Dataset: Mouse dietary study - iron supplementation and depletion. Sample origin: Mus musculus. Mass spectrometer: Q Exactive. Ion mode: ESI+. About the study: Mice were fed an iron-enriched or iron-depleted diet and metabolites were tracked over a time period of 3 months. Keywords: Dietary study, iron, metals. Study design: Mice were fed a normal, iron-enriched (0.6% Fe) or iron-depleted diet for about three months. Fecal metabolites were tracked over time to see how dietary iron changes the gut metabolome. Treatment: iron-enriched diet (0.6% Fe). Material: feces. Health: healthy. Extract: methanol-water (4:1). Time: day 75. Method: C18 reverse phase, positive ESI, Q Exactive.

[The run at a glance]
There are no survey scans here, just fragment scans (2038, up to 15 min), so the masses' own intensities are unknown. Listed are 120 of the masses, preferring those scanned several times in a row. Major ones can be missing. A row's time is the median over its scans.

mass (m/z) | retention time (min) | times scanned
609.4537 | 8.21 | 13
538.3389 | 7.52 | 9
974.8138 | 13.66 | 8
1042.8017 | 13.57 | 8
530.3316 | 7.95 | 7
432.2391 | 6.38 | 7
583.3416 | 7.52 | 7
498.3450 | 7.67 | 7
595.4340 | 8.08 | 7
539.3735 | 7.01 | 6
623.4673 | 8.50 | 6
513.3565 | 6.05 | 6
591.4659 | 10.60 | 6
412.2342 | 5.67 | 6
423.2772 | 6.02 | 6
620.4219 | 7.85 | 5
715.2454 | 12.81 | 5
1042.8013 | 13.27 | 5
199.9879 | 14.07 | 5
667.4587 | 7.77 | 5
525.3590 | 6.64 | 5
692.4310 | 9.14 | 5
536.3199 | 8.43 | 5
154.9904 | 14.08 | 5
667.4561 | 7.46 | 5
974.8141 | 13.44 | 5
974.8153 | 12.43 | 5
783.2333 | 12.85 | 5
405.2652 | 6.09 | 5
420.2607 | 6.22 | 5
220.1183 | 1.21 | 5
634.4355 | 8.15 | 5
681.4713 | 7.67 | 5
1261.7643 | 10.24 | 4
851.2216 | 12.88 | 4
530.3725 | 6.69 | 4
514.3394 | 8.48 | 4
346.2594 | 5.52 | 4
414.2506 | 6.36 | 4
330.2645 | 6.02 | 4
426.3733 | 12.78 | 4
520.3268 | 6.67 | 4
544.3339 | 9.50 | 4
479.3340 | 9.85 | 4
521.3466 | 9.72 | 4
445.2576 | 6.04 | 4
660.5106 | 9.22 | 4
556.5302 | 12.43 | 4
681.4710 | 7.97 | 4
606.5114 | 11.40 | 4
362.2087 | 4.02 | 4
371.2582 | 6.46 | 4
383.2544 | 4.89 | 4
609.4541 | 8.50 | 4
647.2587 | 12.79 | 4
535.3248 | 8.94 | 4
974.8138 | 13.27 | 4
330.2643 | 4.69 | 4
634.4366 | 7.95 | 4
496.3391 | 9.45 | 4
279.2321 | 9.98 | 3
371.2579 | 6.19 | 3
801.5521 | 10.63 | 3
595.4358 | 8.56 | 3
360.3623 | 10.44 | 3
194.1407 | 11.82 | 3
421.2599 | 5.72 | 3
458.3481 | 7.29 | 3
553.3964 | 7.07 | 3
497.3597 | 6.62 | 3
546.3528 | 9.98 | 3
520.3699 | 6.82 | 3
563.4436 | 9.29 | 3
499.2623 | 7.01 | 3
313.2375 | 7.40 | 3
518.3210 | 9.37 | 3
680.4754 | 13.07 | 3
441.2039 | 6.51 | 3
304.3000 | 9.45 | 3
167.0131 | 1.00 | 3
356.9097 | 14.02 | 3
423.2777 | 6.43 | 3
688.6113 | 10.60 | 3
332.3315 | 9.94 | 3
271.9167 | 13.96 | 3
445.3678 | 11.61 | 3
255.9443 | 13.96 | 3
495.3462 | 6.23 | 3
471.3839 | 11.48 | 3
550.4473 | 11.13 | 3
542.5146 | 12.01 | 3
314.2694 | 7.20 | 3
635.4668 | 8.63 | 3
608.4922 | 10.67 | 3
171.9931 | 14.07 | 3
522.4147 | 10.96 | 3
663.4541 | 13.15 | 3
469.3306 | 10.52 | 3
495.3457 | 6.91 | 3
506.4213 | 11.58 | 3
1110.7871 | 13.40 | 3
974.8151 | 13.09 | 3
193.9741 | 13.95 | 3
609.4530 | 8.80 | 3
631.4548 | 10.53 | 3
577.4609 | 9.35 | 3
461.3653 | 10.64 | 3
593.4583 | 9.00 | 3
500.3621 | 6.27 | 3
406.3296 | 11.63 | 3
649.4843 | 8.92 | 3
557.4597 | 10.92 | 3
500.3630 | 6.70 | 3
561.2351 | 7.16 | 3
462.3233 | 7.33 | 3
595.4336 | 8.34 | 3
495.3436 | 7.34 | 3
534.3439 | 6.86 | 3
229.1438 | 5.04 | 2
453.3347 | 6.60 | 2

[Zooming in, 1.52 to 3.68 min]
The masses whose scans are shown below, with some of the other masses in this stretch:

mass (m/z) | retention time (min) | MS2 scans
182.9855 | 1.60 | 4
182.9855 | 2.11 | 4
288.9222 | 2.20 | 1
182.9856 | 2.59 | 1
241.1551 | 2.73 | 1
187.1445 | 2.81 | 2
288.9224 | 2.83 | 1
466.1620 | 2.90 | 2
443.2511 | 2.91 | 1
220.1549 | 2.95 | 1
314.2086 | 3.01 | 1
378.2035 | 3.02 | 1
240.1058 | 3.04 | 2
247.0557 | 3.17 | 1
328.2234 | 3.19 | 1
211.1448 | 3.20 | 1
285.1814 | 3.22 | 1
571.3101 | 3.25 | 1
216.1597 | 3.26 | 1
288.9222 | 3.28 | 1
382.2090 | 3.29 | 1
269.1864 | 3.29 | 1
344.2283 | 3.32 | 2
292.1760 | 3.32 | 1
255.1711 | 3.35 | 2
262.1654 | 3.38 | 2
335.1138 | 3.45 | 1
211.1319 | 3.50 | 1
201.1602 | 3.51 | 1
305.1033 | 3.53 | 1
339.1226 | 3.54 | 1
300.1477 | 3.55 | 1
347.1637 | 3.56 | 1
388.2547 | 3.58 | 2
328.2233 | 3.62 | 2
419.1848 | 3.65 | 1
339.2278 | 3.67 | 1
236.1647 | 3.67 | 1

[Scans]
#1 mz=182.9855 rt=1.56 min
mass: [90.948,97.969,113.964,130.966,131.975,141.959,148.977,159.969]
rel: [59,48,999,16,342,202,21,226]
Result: Likely inorganic or metal-containing ion. (p = 0.80)

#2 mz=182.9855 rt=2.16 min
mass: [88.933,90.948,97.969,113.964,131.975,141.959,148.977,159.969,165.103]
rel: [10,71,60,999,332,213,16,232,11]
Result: Likely inorganic or metal-containing ion. (p = 0.80)

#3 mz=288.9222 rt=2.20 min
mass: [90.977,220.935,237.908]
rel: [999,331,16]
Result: Likely inorganic or metal-containing ion. This scan alone may not settle the call. (p = 0.77)

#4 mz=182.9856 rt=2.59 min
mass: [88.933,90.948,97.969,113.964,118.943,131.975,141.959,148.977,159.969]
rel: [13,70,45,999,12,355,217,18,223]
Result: Likely inorganic or metal-containing ion. (p = 0.80)

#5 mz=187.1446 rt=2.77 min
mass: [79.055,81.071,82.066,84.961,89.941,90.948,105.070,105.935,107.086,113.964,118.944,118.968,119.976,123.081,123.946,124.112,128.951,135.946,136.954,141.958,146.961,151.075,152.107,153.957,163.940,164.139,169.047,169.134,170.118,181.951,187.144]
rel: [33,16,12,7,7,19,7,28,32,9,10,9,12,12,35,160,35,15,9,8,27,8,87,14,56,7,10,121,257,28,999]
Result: Ion C9H19N2O2+, likely [M+H]+ of C9H18N2O2; structure open. (p = 0.80).
Peak formulas, by exact mass:
  79.055 = C6H7+
  81.071 = C6H9+
  82.066 = C5H8N+
  107.086 = C8H11+
  123.081 = C8H11O+
  124.112 = C8H14N+ (loss of CH5NO2)
  152.107 = C9H14NO+ (loss of H2O + NH3)
  169.134 = C9H17N2O+ (loss of H2O)
  170.118 = C9H16NO2+ (loss of NH3)
  187.144 = C9H19N2O2+ precursor

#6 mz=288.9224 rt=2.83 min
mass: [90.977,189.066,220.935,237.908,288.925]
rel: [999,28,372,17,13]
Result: Likely inorganic or metal-containing ion. (p = 0.65)

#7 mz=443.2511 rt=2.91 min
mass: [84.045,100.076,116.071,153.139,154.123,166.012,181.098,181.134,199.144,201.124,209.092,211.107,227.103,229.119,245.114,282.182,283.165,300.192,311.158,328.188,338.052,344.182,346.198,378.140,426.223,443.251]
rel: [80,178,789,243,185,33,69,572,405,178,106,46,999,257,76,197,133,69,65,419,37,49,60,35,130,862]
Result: Ion C20H35N4O7+, likely [M+H]+ of C20H34N4O7; structure open. (p = 0.82). Likely class: Carboxylic acids and derivatives.
Peak formulas, by exact mass:
  84.045 = C4H6NO+
  100.076 = C5H10NO+
  116.071 = C5H10NO2+
  153.139 = C9H17N2+
  154.123 = C9H16NO+
  181.098 = C9H13N2O2+
  181.134 = C10H17N2O+
  199.144 = C10H19N2O2+
  201.124 = C9H17N2O3+
  209.092 = C10H13N2O3+
  227.103 = C10H15N2O4+
  229.119 = C10H17N2O4+
  245.114 = C10H17N2O5+
  282.182 = C14H24N3O3+
  283.165 = C14H23N2O4+
  300.192 = C14H26N3O4+
  311.158 = C10H23N4O7+
  328.188 = C15H26N3O5+
  344.182 = C15H26N3O6+ (loss of C5H9NO)
  346.198 = C15H28N3O6+ (loss of C5H7NO)
  426.223 = C20H32N3O7+ (loss of NH3)
  443.251 = C20H35N4O7+ precursor

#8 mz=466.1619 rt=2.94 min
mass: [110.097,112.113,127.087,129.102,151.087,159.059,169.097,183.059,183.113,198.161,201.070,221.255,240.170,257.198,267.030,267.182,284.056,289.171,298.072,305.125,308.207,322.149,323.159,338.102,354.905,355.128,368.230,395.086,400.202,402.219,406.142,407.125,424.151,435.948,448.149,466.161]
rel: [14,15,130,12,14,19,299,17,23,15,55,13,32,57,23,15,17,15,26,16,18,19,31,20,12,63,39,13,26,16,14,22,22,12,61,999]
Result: Formula candidates: C19H29N3NaO7S+, score 0.38. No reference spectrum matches.

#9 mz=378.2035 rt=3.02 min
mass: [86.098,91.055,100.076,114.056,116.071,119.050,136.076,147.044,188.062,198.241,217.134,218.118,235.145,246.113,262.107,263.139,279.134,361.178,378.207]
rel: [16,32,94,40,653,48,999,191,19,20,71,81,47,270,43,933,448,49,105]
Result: [M+H]+ of C19H27N3O5; a weak lead is Val-Tyr-Pro, CC(C)C(N)C(=O)NC(Cc1ccc(O)cc1)C(=O)N1CCCC1C(=O)O or something close to it. (p = 0.52). Likely class: Carboxylic acids and derivatives.
Peak formulas, by exact mass:
  100.076 = C5H10NO+
  114.056 = C5H8NO2+
  116.071 = C5H10NO2+
  119.050 = C8H7O+
  136.076 = C8H10NO+
  147.044 = C9H7O2+
  217.134 = C13H17N2O+
  218.118 = C13H16NO2+
  235.145 = C13H19N2O2+
  246.113 = C14H16NO3+
  262.107 = C14H16NO4+
  263.139 = C14H19N2O3+
  279.134 = C14H19N2O4+ (loss of C5H9NO)
  361.178 = C19H25N2O5+ (loss of NH3)
  378.207 = C19H28N3O5+ precursor
Candidates for C19H27N3O5 [M+H]+, with the chance of each:
  Val-Tyr-Pro, CC(C)C(N)C(=O)NC(Cc1ccc(O)cc1)C(=O)N1CCCC1C(=O)O, p=13%
  NCCCCC(=O)NC(Cc1ccc(O)cc1)C(=O)N1CCCC1C(=O)O (in silico), p=11%
  Tyr-Val-Pro, CC(C)C(NC(=O)C(N)Cc1ccc(O)cc1)C(=O)N1CCCC1C(=O)O, p=7%
  not listed, p=69%

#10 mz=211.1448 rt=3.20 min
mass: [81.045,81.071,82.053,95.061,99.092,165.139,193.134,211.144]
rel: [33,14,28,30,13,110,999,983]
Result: [M+H]+ of C11H18N2O2; best candidate, uncertain: 8-(1H-imidazol-5-yl)octanoic acid, O=C(O)CCCCCCCc1cnc[nH]1. (p = 0.54).
Peak formulas, by exact mass:
  165.139 = C10H17N2+ (loss of CH2O2)
  193.134 = C11H17N2O+ (loss of H2O)
  211.144 = C11H19N2O2+ precursor
Candidates for C11H18N2O2 [M+H]+, with the chance of each:
  8-(1H-imidazol-5-yl)octanoic acid, O=C(O)CCCCCCCc1cnc[nH]1, p=54%
  not listed, p=46%

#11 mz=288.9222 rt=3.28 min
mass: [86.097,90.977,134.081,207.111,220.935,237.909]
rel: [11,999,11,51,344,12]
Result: Likely inorganic or metal-containing ion. This scan alone may not settle the call. (p = 0.78)

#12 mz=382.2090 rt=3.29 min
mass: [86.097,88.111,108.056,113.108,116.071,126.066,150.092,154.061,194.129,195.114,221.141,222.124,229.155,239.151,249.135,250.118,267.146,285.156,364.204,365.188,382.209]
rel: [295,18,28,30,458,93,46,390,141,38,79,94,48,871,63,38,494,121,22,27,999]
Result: Small ions: 154.061 C6H8N3O2+, 126.066 C5H8N3O+, 116.071 C5H10NO2+, 86.097 C5H12N+. Formula candidates: C17H28N5O5+, score 0.30. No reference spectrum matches.

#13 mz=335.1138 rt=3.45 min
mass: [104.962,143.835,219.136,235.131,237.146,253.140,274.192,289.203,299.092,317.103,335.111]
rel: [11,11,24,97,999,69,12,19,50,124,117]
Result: Formula candidates: C9H25N2O7P2+, score 0.30. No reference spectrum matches.

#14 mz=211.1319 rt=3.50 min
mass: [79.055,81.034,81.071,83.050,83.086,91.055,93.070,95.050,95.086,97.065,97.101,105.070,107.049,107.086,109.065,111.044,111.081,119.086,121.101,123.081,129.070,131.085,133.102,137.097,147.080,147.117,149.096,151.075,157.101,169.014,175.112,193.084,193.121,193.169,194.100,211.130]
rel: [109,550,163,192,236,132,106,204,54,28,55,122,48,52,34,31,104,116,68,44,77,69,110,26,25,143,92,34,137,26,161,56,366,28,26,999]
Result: Precursor loses H2O to 193.121, 2 H2O to 175.112, 3 H2O to 157.101, CH2O2 + H2O to 147.117. Small ions: 147.117 C11H15+, 133.102 C10H13+, 121.101 C9H13+, 119.086 C9H11+, 107.086 C8H11+, 105.070 C8H9+, 97.101 C7H13+, 95.086 C7H11+, 95.050 C6H7O+, 93.070 C7H9+, 91.055 C7H7+, 83.086 C6H11+, 83.050 C5H7O+, 81.071 C6H9+, 81.034 C5H5O+, 79.055 C6H7+. Formula: undetermined. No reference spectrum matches.

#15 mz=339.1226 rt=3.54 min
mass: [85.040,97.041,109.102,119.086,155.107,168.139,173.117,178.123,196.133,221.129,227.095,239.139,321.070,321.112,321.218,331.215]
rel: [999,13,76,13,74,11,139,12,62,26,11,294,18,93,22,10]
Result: Small ions: 109.102 C8H13+, 85.040 C3H5N2O+. Formula candidates: C12H23N2O7S+, score 0.22. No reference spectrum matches.

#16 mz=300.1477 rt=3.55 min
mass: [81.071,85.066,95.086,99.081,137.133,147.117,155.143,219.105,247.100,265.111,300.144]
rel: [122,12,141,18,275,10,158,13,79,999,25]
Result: Ion formula probably C11H26NO6S+. (p = 0.73).
Peak formulas, by exact mass:
  81.071 = C6H9+
  95.086 = C7H11+
  137.133 = C10H17+
  155.143 = C10H19O+
  247.100 = C11H19O4S+ (loss of 2 H2O + NH3)
  265.111 = C11H21O5S+ (loss of H2O + NH3)

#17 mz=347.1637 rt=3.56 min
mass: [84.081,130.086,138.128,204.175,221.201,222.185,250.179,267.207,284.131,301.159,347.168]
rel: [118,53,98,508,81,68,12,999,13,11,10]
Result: Precursor loses SO3 to 267.207. Formula candidates: C15H27N2O5S+, score 0.68. If right, neutral C15H26N2O5S, [M+H]+. Assuming C15H27N2O5S+: peaks explained: 267.207 C15H27N2O2+, 222.185 C14H24NO+, 221.201 C14H25N2+, 204.175 C14H22N+, 138.128 C9H16N+, 130.086 C6H12NO2+, 84.081 C5H10N+. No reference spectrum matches.

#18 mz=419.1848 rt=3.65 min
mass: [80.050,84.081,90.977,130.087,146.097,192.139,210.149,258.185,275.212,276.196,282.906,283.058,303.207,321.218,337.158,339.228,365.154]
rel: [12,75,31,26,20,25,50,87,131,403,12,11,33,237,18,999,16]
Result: Precursor loses SO3 to 339.228. Small ions: 84.081 C5H10N+. Formula candidates: C18H31N2O7S+, score 0.43. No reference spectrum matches.

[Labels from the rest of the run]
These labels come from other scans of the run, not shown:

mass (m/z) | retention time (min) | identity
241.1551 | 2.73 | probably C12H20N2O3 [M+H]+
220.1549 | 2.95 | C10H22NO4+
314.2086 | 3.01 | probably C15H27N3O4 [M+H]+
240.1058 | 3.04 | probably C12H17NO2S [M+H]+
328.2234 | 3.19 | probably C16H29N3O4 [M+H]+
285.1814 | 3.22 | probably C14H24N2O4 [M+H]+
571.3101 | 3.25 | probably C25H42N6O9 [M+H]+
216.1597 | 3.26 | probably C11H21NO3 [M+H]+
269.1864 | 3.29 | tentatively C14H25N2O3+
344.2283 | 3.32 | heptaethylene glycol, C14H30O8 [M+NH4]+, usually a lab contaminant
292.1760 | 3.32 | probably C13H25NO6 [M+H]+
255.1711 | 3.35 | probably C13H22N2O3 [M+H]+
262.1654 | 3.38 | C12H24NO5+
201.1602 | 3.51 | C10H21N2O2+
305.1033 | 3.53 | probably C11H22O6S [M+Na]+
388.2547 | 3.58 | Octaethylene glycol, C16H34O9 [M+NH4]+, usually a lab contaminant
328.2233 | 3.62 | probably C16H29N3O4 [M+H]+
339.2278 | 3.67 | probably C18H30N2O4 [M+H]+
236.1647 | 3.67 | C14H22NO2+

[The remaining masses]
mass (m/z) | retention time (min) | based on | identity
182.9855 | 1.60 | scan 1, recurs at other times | probably an inorganic or metal-containing ion (perhaps background, or a peak's tail)
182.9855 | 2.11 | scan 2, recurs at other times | probably an inorganic or metal-containing ion (perhaps background, or a peak's tail)
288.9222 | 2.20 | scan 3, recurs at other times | probably an inorganic or metal-containing ion (perhaps background, or a peak's tail)
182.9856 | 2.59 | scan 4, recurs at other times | probably an inorganic or metal-containing ion (perhaps background, or a peak's tail)
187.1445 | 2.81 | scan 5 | probably C9H18N2O2 [M+H]+
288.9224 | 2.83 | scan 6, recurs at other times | probably an inorganic or metal-containing ion (perhaps background, or a peak's tail)
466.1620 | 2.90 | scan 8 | no label
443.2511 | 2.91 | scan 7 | probably C20H34N4O7 [M+H]+
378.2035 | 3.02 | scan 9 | tentatively Val-Tyr-Pro or an isomer, C19H27N3O5 [M+H]+
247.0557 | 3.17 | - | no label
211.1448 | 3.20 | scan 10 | tentatively 8-(1H-imidazol-5-yl)octanoic acid, C11H18N2O2 [M+H]+
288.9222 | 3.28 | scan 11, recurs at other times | probably an inorganic or metal-containing ion (perhaps background, or a peak's tail)
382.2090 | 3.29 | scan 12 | no label
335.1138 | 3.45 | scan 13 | no label
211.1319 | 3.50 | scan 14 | no label
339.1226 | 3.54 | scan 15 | no label
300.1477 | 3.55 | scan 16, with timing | probably [M+NH4]+ of the molecule that gives 305.1033 (C11H22O6S)
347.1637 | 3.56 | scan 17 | no label
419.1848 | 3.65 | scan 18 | no label

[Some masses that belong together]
- At 3.53 min, 2 masses probably come from one molecule, C11H22O6S: 305.1033 [M+Na]+ and 300.1477 [M+NH4]+.